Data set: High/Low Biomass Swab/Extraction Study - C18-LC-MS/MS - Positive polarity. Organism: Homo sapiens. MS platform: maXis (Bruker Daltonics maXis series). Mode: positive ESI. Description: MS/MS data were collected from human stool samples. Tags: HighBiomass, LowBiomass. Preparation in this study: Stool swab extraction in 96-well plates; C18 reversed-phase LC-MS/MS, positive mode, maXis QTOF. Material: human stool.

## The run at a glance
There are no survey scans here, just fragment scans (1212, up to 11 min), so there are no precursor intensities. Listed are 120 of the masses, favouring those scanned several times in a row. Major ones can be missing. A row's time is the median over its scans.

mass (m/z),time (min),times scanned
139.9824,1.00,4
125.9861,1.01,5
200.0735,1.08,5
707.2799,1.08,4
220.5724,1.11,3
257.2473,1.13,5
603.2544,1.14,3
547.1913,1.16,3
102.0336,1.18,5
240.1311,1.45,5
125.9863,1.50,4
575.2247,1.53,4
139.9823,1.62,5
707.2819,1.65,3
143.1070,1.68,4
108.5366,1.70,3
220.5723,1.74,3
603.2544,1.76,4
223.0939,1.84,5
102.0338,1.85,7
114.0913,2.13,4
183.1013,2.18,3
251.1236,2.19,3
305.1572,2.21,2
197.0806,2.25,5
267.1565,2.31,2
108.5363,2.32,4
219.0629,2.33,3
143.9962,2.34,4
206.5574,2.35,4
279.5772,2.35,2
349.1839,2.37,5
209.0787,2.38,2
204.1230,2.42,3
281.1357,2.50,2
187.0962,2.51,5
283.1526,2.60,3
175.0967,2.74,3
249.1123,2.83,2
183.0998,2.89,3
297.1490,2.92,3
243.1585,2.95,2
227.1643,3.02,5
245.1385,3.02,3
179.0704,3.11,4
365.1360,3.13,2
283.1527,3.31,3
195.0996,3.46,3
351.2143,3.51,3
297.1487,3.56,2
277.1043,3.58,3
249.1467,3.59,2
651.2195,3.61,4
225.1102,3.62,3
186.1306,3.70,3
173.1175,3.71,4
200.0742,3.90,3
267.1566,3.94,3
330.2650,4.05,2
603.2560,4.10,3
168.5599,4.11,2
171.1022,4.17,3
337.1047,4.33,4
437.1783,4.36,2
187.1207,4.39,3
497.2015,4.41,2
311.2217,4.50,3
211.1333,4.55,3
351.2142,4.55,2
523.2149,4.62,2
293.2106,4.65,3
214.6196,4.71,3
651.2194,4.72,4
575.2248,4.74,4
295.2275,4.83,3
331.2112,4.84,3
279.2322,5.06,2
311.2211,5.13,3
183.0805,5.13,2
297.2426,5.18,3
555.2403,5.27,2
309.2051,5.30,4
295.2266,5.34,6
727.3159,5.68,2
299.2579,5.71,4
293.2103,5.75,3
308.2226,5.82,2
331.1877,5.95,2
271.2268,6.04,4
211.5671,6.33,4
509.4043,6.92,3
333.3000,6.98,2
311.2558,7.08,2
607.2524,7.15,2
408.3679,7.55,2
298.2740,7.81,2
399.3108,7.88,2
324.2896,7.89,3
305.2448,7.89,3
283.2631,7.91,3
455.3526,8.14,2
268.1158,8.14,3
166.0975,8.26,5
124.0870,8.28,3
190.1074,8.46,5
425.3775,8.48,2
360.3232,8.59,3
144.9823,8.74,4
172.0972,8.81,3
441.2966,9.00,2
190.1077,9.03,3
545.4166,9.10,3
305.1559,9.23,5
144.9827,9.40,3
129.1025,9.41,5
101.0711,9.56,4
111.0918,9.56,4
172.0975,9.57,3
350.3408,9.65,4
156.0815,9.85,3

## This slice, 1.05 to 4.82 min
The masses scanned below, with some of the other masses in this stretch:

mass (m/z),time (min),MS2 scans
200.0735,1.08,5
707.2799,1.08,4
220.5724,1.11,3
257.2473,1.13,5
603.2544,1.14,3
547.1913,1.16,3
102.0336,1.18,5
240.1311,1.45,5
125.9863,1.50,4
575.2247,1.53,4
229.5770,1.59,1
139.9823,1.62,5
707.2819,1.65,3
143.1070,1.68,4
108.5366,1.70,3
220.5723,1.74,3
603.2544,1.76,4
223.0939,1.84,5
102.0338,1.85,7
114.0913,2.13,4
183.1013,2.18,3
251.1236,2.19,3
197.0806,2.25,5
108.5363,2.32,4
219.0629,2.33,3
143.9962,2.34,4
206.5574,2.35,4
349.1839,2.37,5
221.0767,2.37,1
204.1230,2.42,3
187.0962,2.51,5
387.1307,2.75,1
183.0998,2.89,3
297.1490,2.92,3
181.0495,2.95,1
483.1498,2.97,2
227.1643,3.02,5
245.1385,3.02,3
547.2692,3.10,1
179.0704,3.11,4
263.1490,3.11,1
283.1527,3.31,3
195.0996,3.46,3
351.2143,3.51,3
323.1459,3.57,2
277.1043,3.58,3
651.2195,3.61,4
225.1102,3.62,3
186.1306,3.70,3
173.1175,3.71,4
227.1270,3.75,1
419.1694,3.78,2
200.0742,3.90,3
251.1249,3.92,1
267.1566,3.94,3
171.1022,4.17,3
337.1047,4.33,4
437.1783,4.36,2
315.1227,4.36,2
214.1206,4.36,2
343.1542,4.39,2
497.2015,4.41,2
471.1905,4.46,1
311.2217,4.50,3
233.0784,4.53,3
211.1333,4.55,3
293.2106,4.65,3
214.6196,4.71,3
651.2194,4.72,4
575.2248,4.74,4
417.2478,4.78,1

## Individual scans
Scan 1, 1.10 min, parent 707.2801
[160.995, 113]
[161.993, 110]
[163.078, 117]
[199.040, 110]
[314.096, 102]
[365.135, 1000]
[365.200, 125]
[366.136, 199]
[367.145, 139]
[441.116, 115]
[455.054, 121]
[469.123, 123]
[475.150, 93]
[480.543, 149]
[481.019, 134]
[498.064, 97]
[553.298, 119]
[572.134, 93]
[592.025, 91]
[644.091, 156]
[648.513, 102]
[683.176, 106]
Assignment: [2M+Na]+ of C20H22O5; a weak lead is Di(propylene glycol) dibenzoate, CC(COCC(C)OC(=O)c1ccccc1)OC(=O)c1ccccc1 or something close to it. This ion alone may not settle the call.
Peak assignments: 469.123: C26H22NaO7+; 199.040: C12H7O3+

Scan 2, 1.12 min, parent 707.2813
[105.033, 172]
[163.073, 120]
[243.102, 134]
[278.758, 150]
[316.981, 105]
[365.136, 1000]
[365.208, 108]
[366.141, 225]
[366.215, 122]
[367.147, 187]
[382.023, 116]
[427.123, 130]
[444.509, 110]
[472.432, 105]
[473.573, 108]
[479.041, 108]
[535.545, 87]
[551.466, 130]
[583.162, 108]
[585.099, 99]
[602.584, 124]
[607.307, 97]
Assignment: [2M+Na]+ of C20H22O5; a weak lead is Di(propylene glycol) dibenzoate, CC(COCC(C)OC(=O)c1ccccc1)OC(=O)c1ccccc1 or something close to it. This ion alone may not settle the call.
Peak assignments: 243.102: C15H15O3+; 163.073: C8H12NaO2+; 105.033: C7H5O+

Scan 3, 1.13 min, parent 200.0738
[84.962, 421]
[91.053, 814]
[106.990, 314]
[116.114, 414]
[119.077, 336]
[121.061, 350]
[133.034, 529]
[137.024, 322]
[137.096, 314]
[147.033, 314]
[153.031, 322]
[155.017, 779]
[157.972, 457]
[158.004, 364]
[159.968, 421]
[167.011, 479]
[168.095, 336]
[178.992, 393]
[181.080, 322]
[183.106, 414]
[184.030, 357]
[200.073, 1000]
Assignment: Ion formula probably C9H14NO2S+. This spectrum alone may not be enough to confirm it. Much of the strong signal is not assigned to this ion.

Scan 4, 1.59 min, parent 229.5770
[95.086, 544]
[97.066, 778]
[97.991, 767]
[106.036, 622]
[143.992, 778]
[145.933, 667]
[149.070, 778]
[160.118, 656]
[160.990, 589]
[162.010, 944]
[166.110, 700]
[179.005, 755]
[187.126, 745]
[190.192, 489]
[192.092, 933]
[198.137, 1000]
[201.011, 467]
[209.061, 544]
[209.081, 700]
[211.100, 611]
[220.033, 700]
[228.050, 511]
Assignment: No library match. Formula: undetermined.

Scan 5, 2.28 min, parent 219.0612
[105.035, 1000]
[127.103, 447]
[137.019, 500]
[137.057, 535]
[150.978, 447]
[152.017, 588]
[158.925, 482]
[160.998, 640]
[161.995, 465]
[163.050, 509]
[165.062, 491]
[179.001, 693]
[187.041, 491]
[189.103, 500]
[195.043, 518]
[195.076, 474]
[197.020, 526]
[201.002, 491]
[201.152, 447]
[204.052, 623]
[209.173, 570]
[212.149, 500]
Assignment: Ion formula probably C10H12NaO4+. This ion alone may not settle the call. Much of the strong signal is not assigned to this ion.

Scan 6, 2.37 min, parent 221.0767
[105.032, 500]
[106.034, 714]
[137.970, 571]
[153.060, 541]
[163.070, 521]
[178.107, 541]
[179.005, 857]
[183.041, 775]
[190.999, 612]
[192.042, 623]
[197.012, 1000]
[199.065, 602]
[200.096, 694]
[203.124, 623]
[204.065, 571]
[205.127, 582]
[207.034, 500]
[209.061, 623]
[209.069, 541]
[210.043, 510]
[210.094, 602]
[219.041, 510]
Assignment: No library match. Formula: undetermined.

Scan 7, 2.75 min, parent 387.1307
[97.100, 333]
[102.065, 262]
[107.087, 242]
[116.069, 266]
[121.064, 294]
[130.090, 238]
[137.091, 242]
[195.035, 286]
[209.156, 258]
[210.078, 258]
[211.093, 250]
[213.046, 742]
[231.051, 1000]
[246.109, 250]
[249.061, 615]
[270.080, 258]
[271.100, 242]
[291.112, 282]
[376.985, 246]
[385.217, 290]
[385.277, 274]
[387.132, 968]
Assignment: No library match. Formula: undetermined. Precursor loses C2H8NO4P to 246.109. Low-mass fragments fit 116.069 C5H10NO2+, 107.087 C8H11+, 102.065 C3H8N3O+.

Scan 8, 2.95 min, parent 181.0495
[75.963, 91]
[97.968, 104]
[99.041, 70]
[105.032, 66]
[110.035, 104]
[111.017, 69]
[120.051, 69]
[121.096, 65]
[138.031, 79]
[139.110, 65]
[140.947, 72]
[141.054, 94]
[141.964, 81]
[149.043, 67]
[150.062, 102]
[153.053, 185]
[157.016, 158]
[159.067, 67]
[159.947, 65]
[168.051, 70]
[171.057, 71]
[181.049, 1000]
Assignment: Ion formula probably C9H9O4+.

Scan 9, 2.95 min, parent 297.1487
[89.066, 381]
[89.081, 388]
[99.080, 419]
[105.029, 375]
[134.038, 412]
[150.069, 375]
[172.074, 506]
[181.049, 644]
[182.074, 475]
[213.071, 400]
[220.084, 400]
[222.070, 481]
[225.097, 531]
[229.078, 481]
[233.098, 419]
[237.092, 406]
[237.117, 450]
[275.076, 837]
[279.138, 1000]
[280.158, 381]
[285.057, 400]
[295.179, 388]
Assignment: Ion formula probably C19H21O3+. Much of the strong signal is not assigned to this ion.

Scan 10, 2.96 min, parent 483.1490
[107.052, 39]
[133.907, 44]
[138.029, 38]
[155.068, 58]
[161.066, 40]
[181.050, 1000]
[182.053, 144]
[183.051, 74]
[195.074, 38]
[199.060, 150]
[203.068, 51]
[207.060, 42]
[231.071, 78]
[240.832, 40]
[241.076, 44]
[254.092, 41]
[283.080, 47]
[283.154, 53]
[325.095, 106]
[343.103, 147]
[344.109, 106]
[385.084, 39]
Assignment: [M+H]+ of C22H26O12; a weak lead is 4-Hydroxy-2-methoxyphenol 1-O-(6-O-syringoyl)glucoside, COc1cc(O)ccc1OC1OC(COC(=O)c2cc(OC)c(O)c(OC)c2)C(O)C(O)C1O or something close to it.
Peak assignments: 343.103: C15H19O9+; 325.095: C15H17O8+; 283.154: C15H23O5+; 283.080: C13H15O7+; 231.071: C6H15O9+; 199.060: C9H11O5+; 183.051: C5H11O7+; 181.050: C9H9O4+
Ranked candidates for C22H26O12 [M+H]+: 4-Hydroxy-2-methoxyphenol 1-O-(6-O-syringoyl)glucoside, COc1cc(O)ccc1OC1OC(COC(=O)c2cc(OC)c(O)c(OC)c2)C(O)C(O)C1O 0.19; COc1cc(OC2OC(COC(=O)c3cc(OC)c(O)c(OC)c3)C(O)C(O)C2O)ccc1O 0.11; something else 0.70

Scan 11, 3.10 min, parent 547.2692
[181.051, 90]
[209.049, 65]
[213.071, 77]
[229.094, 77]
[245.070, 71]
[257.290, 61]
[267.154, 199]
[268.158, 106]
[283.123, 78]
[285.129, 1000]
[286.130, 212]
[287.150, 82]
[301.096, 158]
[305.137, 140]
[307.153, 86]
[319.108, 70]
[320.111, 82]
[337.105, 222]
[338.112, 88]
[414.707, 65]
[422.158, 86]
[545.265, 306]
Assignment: Ion formula probably C24H44NaO12+. This ion alone may not settle the call.

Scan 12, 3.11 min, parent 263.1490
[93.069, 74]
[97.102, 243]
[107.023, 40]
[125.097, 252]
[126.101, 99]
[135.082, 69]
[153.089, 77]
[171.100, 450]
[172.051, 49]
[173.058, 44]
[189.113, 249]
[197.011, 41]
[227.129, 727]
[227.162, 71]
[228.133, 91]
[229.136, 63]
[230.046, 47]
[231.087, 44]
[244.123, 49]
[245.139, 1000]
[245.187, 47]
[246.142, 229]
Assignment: Likely the lipid MG 9:1;O2 (C12H22O6, [M+H]+). This scan alone may not settle the call.
Peak assignments: 245.139: C12H21O5+ (loss of H2O); 227.129: C12H19O4+ (loss of 2 H2O); 189.113: C9H17O4+ (loss of C3H6O2); 125.097: C8H13O+; 97.102: C7H13+; 93.069: C7H9+

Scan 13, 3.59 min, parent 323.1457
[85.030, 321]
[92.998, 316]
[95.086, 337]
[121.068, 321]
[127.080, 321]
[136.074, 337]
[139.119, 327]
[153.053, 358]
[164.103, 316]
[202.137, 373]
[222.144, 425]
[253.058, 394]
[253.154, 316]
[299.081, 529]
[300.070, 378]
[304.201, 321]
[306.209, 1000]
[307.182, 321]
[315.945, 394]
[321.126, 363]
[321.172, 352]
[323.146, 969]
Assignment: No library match. Formula: undetermined. Low-mass fragments fit 95.086 C7H11+, 85.030 C4H5O2+.

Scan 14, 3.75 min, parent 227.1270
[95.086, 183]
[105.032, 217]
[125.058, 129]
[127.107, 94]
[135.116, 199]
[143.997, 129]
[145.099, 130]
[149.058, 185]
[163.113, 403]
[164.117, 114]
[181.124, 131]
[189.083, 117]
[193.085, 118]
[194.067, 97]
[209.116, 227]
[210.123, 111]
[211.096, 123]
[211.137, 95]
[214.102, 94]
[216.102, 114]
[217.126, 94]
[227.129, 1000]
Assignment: Ion formula probably C12H19O4+.

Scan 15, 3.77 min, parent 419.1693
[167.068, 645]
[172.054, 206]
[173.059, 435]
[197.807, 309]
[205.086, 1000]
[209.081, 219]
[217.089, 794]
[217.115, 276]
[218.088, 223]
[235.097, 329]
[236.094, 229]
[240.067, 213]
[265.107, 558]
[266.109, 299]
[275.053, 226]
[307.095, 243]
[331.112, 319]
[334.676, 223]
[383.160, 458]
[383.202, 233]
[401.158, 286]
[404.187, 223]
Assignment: [M+H]+ of C22H26O8; best candidate, uncertain: syringaresinol, COc1cc(C2OCC3C(c4cc(OC)c(O)c(OC)c4)OCC23)cc(OC)c1O. Much of the strong signal is not assigned to this ion.

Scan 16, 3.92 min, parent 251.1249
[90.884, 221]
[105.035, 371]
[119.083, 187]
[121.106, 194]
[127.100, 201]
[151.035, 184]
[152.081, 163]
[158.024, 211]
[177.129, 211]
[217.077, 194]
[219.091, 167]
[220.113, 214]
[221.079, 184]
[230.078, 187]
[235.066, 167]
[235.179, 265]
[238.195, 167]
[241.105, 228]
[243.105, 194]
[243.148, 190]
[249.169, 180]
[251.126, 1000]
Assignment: Ion formula probably C12H20NaO4+. This ion alone may not settle the call. Much of the strong signal is not assigned to this ion.

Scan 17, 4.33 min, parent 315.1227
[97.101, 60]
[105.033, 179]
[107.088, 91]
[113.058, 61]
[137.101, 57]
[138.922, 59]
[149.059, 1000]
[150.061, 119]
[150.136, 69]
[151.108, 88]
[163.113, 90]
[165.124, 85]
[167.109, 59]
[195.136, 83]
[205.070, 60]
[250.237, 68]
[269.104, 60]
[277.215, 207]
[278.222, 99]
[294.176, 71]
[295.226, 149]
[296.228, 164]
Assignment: [M+H]+ of C18H18O5; a weak lead is Diethylene glycol dibenzoate, O=C(OCCOCCOC(=O)c1ccccc1)c1ccccc1 or something close to it.
Peak assignments: 163.113: C11H15O+; 149.059: C9H9O2+; 113.058: C6H9O2+; 105.033: C7H5O+; 97.101: C7H13+
Ranked candidates for C18H18O5 [M+H]+: Diethylene glycol dibenzoate, O=C(OCCOCCOC(=O)c1ccccc1)c1ccccc1 0.43; something else 0.57

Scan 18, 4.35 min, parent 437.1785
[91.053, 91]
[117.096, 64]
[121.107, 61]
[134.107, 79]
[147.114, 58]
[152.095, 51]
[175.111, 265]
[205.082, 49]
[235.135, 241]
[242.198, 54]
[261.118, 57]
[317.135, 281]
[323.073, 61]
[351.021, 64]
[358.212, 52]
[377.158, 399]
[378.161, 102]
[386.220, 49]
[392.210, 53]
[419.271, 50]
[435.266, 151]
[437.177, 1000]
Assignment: Ion formula probably C20H30NaO9+.
Peak assignments: 437.177: precursor; 377.158: C18H26NaO7+ (loss of C2H4O2); 323.073: C13H16NaO8+; 317.135: C16H22NaO5+; 235.135: C14H19O3+; 205.082: C10H14NaO3+

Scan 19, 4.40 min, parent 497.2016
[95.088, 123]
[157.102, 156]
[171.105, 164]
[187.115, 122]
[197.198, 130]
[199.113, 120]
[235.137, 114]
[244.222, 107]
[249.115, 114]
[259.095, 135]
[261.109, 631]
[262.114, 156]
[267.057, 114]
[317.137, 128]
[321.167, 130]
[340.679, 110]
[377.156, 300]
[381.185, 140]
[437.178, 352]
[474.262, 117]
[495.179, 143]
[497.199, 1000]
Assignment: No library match. Formula: undetermined. Precursor loses C2H4O2 to 437.178, C6H8O6 to 321.167, C6H12O6 to 317.137. Low-mass fragments fit 157.102 C12H13+.

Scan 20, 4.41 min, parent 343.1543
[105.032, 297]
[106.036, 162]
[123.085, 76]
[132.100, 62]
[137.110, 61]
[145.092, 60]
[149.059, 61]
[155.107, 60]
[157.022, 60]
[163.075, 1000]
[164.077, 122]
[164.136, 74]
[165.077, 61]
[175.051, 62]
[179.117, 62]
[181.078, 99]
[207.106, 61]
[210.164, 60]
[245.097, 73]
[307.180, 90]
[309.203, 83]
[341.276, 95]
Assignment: Likely Di(propylene glycol) dibenzoate, CC(COCC(C)OC(=O)c1ccccc1)OC(=O)c1ccccc1 or a close isomer (C20H22O5, [M+H]+).
Peak assignments: 245.097: C18H13O+; 165.077: C6H13O5+; 163.075: C10H11O2+; 155.107: C9H15O2+; 149.059: C9H9O2+; 105.032: C7H5O+
Ranked candidates for C20H22O5 [M+H]+: Di(propylene glycol) dibenzoate, CC(COCC(C)OC(=O)c1ccccc1)OC(=O)c1ccccc1 0.43; 2-(2-benzoyloxypropoxy)propyl benzoate, CC(COC(=O)c1ccccc1)OCC(C)OC(=O)c1ccccc1 0.06; 3-(3-benzoyloxypropoxy)propyl benzoate, O=C(OCCCOCCCOC(=O)c1ccccc1)c1ccccc1 0.05; something else 0.46

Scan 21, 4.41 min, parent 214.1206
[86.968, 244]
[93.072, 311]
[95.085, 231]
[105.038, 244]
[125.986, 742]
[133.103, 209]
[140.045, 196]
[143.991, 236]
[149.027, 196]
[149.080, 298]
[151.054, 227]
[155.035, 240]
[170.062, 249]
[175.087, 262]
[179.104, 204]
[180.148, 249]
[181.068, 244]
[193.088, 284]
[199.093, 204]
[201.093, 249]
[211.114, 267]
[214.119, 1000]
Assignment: Ion formula probably C12H17NNaO+. This ion alone may not settle the call. Much of the strong signal is not assigned to this ion.

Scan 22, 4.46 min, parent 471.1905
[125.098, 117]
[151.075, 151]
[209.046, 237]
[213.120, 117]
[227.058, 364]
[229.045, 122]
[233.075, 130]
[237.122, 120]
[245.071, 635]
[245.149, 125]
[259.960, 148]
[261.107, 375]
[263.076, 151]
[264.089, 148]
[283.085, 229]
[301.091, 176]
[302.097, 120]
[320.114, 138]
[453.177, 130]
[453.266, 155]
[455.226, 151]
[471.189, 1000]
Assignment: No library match. Tentative formulas, best first: C21H32N2O8P+ 0.22. Precursor loses H2O to 453.177. Low-mass fragments fit 125.098 C8H13O+.

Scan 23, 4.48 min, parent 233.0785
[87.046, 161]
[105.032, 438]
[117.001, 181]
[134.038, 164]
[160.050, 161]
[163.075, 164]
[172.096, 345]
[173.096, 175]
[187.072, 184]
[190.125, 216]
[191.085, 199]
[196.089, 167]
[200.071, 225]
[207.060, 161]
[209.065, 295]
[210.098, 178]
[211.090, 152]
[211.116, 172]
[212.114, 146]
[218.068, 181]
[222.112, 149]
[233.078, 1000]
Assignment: Ion formula probably C11H14NaO4+. This ion alone may not settle the call. Much of the strong signal is not assigned to this ion.

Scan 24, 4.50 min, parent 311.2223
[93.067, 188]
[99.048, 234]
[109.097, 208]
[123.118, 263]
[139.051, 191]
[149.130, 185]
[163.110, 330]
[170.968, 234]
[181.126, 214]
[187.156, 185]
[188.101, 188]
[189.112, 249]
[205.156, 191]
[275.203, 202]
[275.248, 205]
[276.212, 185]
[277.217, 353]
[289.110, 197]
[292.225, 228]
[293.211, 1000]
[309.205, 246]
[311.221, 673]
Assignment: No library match. Formula: undetermined. Precursor loses H2O to 293.211, 2 H2O to 275.203. Low-mass fragments fit 123.118 C9H15+.

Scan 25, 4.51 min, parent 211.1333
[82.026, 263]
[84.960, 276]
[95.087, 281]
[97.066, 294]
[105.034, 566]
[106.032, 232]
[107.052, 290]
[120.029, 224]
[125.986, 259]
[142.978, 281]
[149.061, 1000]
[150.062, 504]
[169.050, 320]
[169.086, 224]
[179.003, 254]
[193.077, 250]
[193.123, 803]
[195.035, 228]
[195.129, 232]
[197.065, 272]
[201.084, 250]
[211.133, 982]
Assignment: Ion formula C12H19O3+; adduct and structure open. Much of the strong signal is not assigned to this ion.

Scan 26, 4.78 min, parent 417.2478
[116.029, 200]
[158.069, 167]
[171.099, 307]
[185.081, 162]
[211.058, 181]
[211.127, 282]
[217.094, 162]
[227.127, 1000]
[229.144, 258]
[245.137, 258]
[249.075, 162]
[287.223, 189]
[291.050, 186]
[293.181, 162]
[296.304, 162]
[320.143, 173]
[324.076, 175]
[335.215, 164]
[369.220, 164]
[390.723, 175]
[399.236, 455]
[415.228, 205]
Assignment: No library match. Formula: undetermined. Precursor loses H2O to 399.236.

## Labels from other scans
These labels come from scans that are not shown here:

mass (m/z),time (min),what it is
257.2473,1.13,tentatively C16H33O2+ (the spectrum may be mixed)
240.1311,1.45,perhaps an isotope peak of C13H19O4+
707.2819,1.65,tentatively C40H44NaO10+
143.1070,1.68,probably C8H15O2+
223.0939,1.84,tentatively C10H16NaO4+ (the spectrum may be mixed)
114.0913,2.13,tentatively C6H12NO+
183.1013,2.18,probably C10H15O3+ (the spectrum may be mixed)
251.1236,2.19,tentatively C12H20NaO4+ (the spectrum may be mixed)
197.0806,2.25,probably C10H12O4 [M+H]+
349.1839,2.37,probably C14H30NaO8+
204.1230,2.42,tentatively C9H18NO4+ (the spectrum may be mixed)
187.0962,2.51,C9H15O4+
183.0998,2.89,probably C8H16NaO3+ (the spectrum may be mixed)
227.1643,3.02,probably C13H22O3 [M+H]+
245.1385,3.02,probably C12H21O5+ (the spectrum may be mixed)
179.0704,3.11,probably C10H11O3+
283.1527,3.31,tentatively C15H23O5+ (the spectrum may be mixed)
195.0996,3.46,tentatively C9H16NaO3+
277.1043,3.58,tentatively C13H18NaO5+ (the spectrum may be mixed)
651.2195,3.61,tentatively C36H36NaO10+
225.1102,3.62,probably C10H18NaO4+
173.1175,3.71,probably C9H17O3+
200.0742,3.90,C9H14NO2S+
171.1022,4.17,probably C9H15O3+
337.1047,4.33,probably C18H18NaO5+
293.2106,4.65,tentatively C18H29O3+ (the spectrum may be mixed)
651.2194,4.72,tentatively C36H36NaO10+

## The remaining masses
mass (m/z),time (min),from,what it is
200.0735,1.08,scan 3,tentatively C9H14NO2S+ (the spectrum may be mixed)
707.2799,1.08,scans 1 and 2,"tentatively Di(propylene glycol) dibenzoate or an isomer, C20H22O5 [2M+Na]+, usually a lab contaminant"
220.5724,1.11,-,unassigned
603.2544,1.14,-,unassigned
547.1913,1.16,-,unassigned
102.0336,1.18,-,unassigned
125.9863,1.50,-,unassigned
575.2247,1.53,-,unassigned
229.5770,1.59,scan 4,unassigned
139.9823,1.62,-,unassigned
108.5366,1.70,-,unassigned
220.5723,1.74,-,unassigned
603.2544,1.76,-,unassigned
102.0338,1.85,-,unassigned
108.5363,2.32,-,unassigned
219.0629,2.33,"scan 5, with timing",probably [M+Na]+ of the molecule that gives 197.0806 (C10H12O4)
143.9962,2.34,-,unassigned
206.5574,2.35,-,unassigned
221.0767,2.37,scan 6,unassigned
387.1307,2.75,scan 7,unassigned
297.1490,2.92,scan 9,tentatively C19H21O3+ (the spectrum may be mixed)
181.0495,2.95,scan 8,tentatively C9H9O4+
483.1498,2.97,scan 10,"tentatively 4-Hydroxy-2-methoxyphenol 1-O-(6-O-syringoyl)glucoside or an isomer, C22H26O12 [M+H]+"
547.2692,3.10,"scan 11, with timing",probably [2M+Na]+ of the molecule that gives 263.1490 (likely MG 9:1;O2)
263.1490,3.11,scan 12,"likely MG 9:1;O2, C12H22O6 [M+H]+"
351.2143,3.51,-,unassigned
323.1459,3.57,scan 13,unassigned
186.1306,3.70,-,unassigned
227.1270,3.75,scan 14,tentatively C12H19O4+
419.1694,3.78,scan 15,"tentatively syringaresinol, C22H26O8 [M+H]+ (the spectrum may be mixed)"
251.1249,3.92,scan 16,tentatively C12H20NaO4+ (the spectrum may be mixed)
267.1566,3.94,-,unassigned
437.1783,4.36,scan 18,tentatively C20H30NaO9+
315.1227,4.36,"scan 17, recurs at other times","tentatively Diethylene glycol dibenzoate or an isomer, C18H18O5 [M+H]+, usually a lab contaminant (perhaps background, or a peak's tail)"
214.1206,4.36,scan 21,tentatively C12H17NNaO+ (the spectrum may be mixed)
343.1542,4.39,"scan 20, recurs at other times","likely Di(propylene glycol) dibenzoate or an isomer, C20H22O5 [M+H]+, usually a lab contaminant (perhaps background, or a peak's tail)"
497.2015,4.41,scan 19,unassigned
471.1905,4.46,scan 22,unassigned
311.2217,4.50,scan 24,unassigned
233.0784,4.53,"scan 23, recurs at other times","tentatively C11H14NaO4+ (the spectrum may be mixed) (perhaps background, or a peak's tail)"
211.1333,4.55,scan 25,probably C12H19O3+ (the spectrum may be mixed)
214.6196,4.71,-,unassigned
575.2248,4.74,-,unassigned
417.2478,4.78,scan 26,unassigned

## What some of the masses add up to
- At 2.25 min, 2 masses probably come from one molecule, C10H12O4: 197.0806 [M+H]+ and 219.0629 [M+Na]+.
- At 3.11 min, 2 masses probably come from one molecule, likely MG 9:1;O2 (C12H22O6): 263.1490 [M+H]+ and 547.2692 [2M+Na]+.